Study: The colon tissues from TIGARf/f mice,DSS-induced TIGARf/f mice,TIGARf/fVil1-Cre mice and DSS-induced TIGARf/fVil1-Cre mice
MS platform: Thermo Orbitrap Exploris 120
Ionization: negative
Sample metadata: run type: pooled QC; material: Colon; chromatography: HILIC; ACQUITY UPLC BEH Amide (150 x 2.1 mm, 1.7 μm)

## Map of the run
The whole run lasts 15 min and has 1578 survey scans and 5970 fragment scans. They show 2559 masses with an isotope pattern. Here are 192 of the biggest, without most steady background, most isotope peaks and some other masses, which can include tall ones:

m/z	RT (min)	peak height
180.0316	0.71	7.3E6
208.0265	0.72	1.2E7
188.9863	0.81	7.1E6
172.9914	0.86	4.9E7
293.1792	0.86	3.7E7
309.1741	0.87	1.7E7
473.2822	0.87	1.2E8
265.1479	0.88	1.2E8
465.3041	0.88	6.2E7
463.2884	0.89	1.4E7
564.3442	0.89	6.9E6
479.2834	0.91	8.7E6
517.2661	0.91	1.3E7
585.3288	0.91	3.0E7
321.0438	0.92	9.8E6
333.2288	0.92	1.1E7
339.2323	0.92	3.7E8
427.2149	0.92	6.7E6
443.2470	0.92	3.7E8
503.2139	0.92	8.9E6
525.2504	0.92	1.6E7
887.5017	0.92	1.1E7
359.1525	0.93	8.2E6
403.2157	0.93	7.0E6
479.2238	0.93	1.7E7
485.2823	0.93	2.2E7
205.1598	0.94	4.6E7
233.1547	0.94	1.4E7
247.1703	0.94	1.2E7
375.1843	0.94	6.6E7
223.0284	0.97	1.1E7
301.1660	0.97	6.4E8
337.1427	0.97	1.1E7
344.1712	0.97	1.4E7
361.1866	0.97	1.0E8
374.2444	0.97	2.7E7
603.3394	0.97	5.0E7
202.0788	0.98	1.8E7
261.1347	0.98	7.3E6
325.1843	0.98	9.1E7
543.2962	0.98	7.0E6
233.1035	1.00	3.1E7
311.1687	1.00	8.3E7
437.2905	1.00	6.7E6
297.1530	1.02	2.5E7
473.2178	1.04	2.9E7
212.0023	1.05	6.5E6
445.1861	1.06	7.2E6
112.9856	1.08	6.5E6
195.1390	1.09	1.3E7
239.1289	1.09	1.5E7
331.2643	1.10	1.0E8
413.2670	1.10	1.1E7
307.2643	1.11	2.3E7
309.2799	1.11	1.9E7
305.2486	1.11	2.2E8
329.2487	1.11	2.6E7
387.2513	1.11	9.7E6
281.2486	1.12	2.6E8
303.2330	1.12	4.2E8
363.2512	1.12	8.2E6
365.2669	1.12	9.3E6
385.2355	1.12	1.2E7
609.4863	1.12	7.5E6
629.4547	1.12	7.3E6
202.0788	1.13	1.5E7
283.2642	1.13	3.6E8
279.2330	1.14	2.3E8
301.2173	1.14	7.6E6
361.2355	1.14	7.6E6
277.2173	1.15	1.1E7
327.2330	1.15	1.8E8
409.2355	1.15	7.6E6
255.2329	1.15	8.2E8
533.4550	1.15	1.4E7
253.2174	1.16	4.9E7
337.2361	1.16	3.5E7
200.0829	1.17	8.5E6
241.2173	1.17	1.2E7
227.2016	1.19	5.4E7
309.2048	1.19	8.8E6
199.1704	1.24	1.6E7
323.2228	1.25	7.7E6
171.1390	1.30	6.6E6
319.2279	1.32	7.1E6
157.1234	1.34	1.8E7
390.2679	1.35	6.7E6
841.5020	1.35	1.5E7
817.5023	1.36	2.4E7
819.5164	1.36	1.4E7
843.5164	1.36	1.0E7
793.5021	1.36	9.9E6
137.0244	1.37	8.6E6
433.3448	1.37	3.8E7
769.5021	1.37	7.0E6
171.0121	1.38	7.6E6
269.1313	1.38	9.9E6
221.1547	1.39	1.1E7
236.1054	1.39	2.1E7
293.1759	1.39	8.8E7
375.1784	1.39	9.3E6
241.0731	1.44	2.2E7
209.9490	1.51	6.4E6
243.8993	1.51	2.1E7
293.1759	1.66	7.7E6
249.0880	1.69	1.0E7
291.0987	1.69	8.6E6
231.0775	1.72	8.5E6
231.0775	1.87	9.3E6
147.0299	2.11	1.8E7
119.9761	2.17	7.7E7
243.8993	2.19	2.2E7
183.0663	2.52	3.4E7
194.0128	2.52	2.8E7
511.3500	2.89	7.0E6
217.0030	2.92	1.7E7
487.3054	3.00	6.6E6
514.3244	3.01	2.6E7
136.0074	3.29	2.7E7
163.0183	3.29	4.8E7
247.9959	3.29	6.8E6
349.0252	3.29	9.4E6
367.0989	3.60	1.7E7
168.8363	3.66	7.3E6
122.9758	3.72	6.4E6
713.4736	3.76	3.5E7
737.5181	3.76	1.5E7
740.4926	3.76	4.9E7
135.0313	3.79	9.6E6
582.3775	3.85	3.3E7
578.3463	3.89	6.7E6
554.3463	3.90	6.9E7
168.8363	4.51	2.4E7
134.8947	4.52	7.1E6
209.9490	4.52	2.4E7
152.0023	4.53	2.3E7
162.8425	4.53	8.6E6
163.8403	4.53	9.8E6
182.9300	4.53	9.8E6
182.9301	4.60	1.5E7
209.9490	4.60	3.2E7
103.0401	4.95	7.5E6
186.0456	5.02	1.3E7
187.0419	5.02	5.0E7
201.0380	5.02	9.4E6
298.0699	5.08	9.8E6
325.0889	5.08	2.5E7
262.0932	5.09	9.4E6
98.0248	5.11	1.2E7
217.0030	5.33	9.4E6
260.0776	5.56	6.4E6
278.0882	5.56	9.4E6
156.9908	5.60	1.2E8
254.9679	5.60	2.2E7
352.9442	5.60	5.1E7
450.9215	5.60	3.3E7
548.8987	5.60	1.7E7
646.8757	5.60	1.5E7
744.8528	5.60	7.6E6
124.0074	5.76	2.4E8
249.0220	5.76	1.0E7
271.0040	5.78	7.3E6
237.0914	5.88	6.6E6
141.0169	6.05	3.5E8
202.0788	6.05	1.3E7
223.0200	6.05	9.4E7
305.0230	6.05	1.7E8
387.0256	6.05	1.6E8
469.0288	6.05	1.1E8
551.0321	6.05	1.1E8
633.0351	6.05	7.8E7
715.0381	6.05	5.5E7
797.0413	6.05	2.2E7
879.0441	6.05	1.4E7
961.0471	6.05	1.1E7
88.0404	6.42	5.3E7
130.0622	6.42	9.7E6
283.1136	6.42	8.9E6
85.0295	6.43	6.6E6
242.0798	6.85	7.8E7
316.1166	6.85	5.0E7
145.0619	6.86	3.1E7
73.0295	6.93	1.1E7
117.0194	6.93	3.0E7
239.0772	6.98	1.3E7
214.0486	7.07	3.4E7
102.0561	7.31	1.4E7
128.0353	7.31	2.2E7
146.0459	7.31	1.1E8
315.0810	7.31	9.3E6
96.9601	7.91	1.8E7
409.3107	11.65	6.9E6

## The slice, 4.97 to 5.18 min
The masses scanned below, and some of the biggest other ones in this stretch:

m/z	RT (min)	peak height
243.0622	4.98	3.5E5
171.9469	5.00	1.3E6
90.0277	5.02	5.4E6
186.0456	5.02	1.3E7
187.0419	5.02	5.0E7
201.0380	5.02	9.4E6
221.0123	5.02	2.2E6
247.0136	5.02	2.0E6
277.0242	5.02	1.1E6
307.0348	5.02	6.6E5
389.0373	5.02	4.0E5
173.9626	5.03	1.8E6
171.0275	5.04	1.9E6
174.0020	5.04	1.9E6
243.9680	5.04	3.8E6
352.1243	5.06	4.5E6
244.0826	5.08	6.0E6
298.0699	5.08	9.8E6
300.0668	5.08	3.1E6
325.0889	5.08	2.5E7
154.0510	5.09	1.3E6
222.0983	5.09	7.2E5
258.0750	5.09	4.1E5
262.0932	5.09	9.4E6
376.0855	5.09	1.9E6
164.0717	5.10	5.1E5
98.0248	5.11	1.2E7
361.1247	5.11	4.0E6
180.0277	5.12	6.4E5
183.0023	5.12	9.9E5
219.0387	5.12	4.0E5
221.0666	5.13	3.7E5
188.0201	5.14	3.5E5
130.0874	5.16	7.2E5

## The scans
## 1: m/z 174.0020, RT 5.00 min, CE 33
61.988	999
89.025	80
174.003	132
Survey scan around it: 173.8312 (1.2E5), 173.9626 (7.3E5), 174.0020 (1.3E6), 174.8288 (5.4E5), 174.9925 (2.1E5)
Likely inorganic or metal-containing ion. This scan alone may not settle the call. Estimated probability 0.78.

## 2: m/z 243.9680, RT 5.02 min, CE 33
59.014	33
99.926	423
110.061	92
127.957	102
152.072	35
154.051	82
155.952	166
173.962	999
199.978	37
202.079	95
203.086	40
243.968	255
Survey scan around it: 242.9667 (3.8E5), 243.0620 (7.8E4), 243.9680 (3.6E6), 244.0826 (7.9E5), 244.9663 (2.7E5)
Likely metal adduct ion. Estimated probability 0.61.

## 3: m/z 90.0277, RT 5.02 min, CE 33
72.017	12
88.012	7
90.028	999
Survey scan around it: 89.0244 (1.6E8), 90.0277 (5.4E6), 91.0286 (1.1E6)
The ion is C3H5O3-. The selected precursor is its M+1 isotope peak.

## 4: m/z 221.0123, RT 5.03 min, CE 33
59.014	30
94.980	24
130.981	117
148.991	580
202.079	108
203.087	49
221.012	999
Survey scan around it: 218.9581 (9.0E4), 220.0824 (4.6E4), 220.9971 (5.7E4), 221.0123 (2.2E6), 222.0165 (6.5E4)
Formula C7H10O6S ([M-H]-), rings plus double bonds: 3. No structure assigned.
Peaks:
221.012 C7H9O6S- precursor
148.991 C4H5O4S- loss of C3H4O2
130.981 C4H3O3S- loss of C3H6O3
94.980 CH3O3S- loss of C6H6O3
59.014 C2H3O2- loss of C5H6O4S

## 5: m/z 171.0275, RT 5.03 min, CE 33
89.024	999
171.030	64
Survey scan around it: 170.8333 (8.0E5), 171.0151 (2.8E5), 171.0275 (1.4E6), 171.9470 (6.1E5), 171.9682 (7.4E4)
Tentatively 3-Hydroxyisobutyric acid, CC(CO)C(=O)O (C4H8O3, [M-H+HCOONa]-). This ion alone may not settle the call. Estimated probability 0.52.
Peaks:
89.024 C3H5O3- loss of C2H3NaO2

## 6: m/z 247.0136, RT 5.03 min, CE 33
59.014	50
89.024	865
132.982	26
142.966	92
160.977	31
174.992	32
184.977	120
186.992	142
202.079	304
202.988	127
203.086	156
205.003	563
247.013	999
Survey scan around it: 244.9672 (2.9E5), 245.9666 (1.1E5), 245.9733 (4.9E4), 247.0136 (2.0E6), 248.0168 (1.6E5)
Mass differences fit C2H2O to 205.003, C2H4O2 to 186.992. Low-mass fragments fit 89.024 C3H5O3-, 59.014 C2H3O2-. Commonly read as 89.024 (lactate), though other structures fit. Formula: undetermined. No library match.

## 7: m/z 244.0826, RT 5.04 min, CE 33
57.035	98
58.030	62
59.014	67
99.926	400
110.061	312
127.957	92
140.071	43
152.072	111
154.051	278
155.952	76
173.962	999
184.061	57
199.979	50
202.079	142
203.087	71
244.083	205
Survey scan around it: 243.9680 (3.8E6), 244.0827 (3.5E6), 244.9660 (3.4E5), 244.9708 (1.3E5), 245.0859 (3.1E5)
Likely formula C10H15NO6 ([M-H]-, ion C10H14NO6-). Much of the strong signal is not assigned to this ion. The spectrum may be mixed.

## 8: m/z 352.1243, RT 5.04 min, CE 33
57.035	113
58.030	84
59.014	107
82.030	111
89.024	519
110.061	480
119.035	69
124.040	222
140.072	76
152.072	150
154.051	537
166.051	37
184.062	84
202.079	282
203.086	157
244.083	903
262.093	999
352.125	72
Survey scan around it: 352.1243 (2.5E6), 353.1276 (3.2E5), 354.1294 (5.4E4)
Candidate ion formulas, none certain: C13H22NO10- 0.86. Top candidate: [M-H]- of C13H23NO10. Assuming C13H22NO10-: fragment formulas: 262.093 C10H16NO7-, 244.083 C10H14NO6-, 184.062 C8H10NO4-, 154.051 C7H8NO3-, 152.072 C8H10NO2-, 140.072 C7H10NO2-, 124.040 C6H6NO2-, 119.035 C4H7O4-, 110.061 C6H8NO-, 89.024 C3H5O3-, 82.030 C4H4NO-, 59.014 C2H3O2-, 58.030 C2H4NO-, 57.035 C3H5O-. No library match.

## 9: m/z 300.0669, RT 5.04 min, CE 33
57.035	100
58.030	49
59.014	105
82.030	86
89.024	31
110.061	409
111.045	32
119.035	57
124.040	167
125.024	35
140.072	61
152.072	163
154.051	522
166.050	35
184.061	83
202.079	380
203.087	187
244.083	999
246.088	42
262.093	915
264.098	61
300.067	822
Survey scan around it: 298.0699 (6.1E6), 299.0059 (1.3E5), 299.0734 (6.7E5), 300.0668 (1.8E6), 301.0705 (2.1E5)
Low-mass fragments fit 154.051 C7H8NO3-, 152.072 C8H10NO2-, 140.072 C7H10NO2-, 124.040 C6H6NO2-, 119.035 C4H7O4-, 110.061 C6H8NO-, 82.030 C4H4NO-, 59.014 C2H3O2-, 57.035 C3H5O-. Formula: undetermined. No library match.

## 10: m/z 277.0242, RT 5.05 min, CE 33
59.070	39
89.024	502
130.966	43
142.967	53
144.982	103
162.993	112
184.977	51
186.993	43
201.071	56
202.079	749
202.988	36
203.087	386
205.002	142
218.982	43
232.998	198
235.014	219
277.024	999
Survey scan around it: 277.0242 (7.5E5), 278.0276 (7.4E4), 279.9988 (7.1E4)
Mass differences fit C2H2O to 235.014, C5H8O4 to 144.982. Low-mass fragments fit 89.024 C3H5O3-. Commonly read as 89.024 (lactate), though other structures fit. Formula: undetermined. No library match.

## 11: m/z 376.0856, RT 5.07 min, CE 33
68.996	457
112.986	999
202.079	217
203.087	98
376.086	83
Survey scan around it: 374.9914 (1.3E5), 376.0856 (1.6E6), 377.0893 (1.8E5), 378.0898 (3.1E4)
Likely formula C10H17NO7 ([M+CF3COO]-, ion C12H17F3NO9-). This ion alone may not settle the call. Estimated probability 0.91.
Peaks:
376.086 C12H17F3NO9- precursor
112.986 C2F3O2-
68.996 CF3-

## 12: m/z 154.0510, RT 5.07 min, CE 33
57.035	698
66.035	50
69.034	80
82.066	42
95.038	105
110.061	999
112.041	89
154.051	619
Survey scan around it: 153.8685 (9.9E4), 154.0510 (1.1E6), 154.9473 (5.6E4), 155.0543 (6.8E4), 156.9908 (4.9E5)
The ion is C7H8NO3-. Estimated probability 1.00.
Peaks:
154.051 C7H8NO3- precursor
112.041 C5H6NO2- loss of C2H2O
110.061 C6H8NO- loss of CO2
95.038 C5H5NO-•
82.066 C5H8N- loss of C2O3
69.034 C4H5O- loss of C3H3NO2
66.035 C4H4N- loss of C3H4O3
57.035 C3H5O- loss of C4H3NO2

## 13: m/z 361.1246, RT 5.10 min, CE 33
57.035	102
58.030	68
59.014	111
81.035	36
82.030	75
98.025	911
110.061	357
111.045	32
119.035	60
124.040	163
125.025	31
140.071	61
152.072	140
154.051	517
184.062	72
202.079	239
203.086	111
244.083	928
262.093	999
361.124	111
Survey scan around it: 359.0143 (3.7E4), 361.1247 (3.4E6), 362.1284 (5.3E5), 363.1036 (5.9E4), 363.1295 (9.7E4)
Candidate ion formulas, none certain: C14H21N2O9- 0.67. Top candidate: [M-H]- of C14H22N2O9. Assuming C14H21N2O9-: fragments: 262.093 C10H16NO7-, 244.083 C10H14NO6-, 184.062 C8H10NO4-, 154.051 C7H8NO3-, 152.072 C8H10NO2-, 140.071 C7H10NO2-, 124.040 C6H6NO2-, 119.035 C4H7O4-, 110.061 C6H8NO-, 98.025 C4H4NO2-, 82.030 C4H4NO-, 59.014 C2H3O2-, 58.030 C2H4NO-, 57.035 C3H5O-. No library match.

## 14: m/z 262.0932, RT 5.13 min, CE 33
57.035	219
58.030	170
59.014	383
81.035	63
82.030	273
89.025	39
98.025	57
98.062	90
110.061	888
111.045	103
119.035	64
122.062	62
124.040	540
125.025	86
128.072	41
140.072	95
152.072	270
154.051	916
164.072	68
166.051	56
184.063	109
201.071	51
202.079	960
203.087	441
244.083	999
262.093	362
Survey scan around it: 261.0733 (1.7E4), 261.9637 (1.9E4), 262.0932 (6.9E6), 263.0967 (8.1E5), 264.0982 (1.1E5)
Appears at about the same time as scan 11, and the two masses fit one molecule, C10H17NO7, as [M+CF3COO]- there and [M-H]- here. The ion is then C10H16NO7-.
Peaks:
262.093 C10H16NO7- precursor
244.083 C10H14NO6- loss of H2O
166.051 C8H8NO3-
164.072 C9H10NO2-
154.051 C7H8NO3- loss of C3H8O4
152.072 C8H10NO2- loss of C2H6O5
140.072 C7H10NO2- loss of C3H6O5
128.072 C6H10NO2- loss of C4H6O5
125.025 C6H5O3- loss of C4H11NO4
124.040 C6H6NO2- loss of C4H10O5
122.062 C7H8NO- loss of C3H8O6
119.035 C4H7O4- loss of C6H9NO3
111.045 C6H7O2- loss of C4H9NO5
110.061 C6H8NO- loss of C4H8O6
98.062 C5H8NO- loss of C5H8O6
98.025 C4H4NO2- loss of C6H12O5
82.030 C4H4NO- loss of C6H12O6
81.035 C5H5O- loss of C5H11NO6
59.014 C2H3O2-
58.030 C2H4NO-
57.035 C3H5O-

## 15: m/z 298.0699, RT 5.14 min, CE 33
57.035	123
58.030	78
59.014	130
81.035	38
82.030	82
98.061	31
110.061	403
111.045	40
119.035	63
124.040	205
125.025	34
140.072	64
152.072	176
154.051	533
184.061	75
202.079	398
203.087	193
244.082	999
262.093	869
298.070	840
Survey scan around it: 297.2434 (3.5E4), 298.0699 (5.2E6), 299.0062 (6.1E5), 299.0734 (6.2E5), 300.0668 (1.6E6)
Elutes with scan 11, and the two masses fit one molecule, C10H17NO7, as [M+CF3COO]- there and [M+Cl]- here. So this ion is probably C10H17ClNO7-.
Peaks:
298.070 C10H17ClNO7- precursor
262.093 C10H16NO7- loss of HCl
244.082 C10H14NO6-
184.061 C8H10NO4-
154.051 C7H8NO3-
152.072 C8H10NO2-
140.072 C7H10NO2- loss of C3H7ClO5
124.040 C6H6NO2-
119.035 C4H7O4- loss of C6H10ClNO3
110.061 C6H8NO- loss of C4H9ClO6
82.030 C4H4NO-
59.014 C2H3O2-
58.030 C2H4NO-
57.035 C3H5O-

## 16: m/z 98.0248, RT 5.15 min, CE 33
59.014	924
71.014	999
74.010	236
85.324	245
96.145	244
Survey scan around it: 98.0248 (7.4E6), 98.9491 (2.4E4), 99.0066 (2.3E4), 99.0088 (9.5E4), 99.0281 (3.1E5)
Likely formula C4H5NO2 ([M-H]-, ion C4H4NO2-). Estimated probability 0.95.
Peaks:
71.014 C3H3O2- loss of HCN
59.014 C2H3O2- loss of C2HN
Structure candidates for C4H5NO2 [M-H]-, most likely first:
Succinimide, O=C1CCC(=O)N1 (11%)
none of these (89%)

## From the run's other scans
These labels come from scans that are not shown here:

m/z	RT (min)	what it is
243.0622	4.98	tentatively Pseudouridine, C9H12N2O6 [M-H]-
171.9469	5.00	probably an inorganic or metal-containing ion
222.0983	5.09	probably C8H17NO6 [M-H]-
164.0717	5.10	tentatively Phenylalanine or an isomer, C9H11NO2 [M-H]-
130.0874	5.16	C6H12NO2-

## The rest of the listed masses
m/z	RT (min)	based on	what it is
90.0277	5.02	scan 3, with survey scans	probably an isotope peak of 89.0244
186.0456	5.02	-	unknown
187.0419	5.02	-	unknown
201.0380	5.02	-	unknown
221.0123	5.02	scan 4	probably C7H10O6S [M-H]-
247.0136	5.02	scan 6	unknown
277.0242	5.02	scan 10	unknown
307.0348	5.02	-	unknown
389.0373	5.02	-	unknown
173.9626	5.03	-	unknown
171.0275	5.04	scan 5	tentatively 3-Hydroxyisobutyric acid, C4H8O3 [M-H+HCOONa]-
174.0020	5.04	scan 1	probably an inorganic or metal-containing ion
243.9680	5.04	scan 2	probably a metal adduct ion
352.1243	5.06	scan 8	unknown
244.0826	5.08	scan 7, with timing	probably [M-H-H2O]- of the molecule that gives 262.0932 (C10H17NO7)
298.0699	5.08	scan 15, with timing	probably [M+Cl]- of the molecule that gives 262.0932 (C10H17NO7)
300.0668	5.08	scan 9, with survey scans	probably an isotope peak of 298.0699
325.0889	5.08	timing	probably [M+NO3]- of the molecule that gives 262.0932 (C10H17NO7)
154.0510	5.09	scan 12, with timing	C7H8NO3-, probably an in-source fragment of the molecule that gives 262.0932 (C10H17NO7)
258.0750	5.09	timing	probably [M+Cl]- of the molecule that gives 222.0983 (C8H17NO6)
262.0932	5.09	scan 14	probably C10H17NO7 [M-H]-
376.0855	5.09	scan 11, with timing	probably [M+CF3COO]- of the molecule that gives 262.0932 (C10H17NO7)
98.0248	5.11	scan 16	probably C4H5NO2 [M-H]-
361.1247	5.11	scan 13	unknown
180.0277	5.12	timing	probably [M-H+CH3COONa]- of the molecule that gives 98.0248 (C4H5NO2)
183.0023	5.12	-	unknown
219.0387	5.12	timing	probably [2M+Na-2H]- of the molecule that gives 98.0248 (C4H5NO2)
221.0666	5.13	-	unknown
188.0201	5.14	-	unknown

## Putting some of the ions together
- At 5.09 min, 6 masses probably come from one molecule, C10H17NO7: 262.0932 [M-H]-, 298.0699 [M+Cl]-, 325.0889 [M+NO3]-, 376.0855 [M+CF3COO]-, 244.0826 [M-H-H2O]- and 154.0510 fragment.
- At 5.09 min, 2 masses probably come from one molecule, C8H17NO6: 222.0983 [M-H]- and 258.0750 [M+Cl]-.
- At 5.11 min, 3 masses probably come from one molecule, C4H5NO2: 98.0248 [M-H]-, 180.0277 [M-H+CH3COONa]- and 219.0387 [2M+Na-2H]-.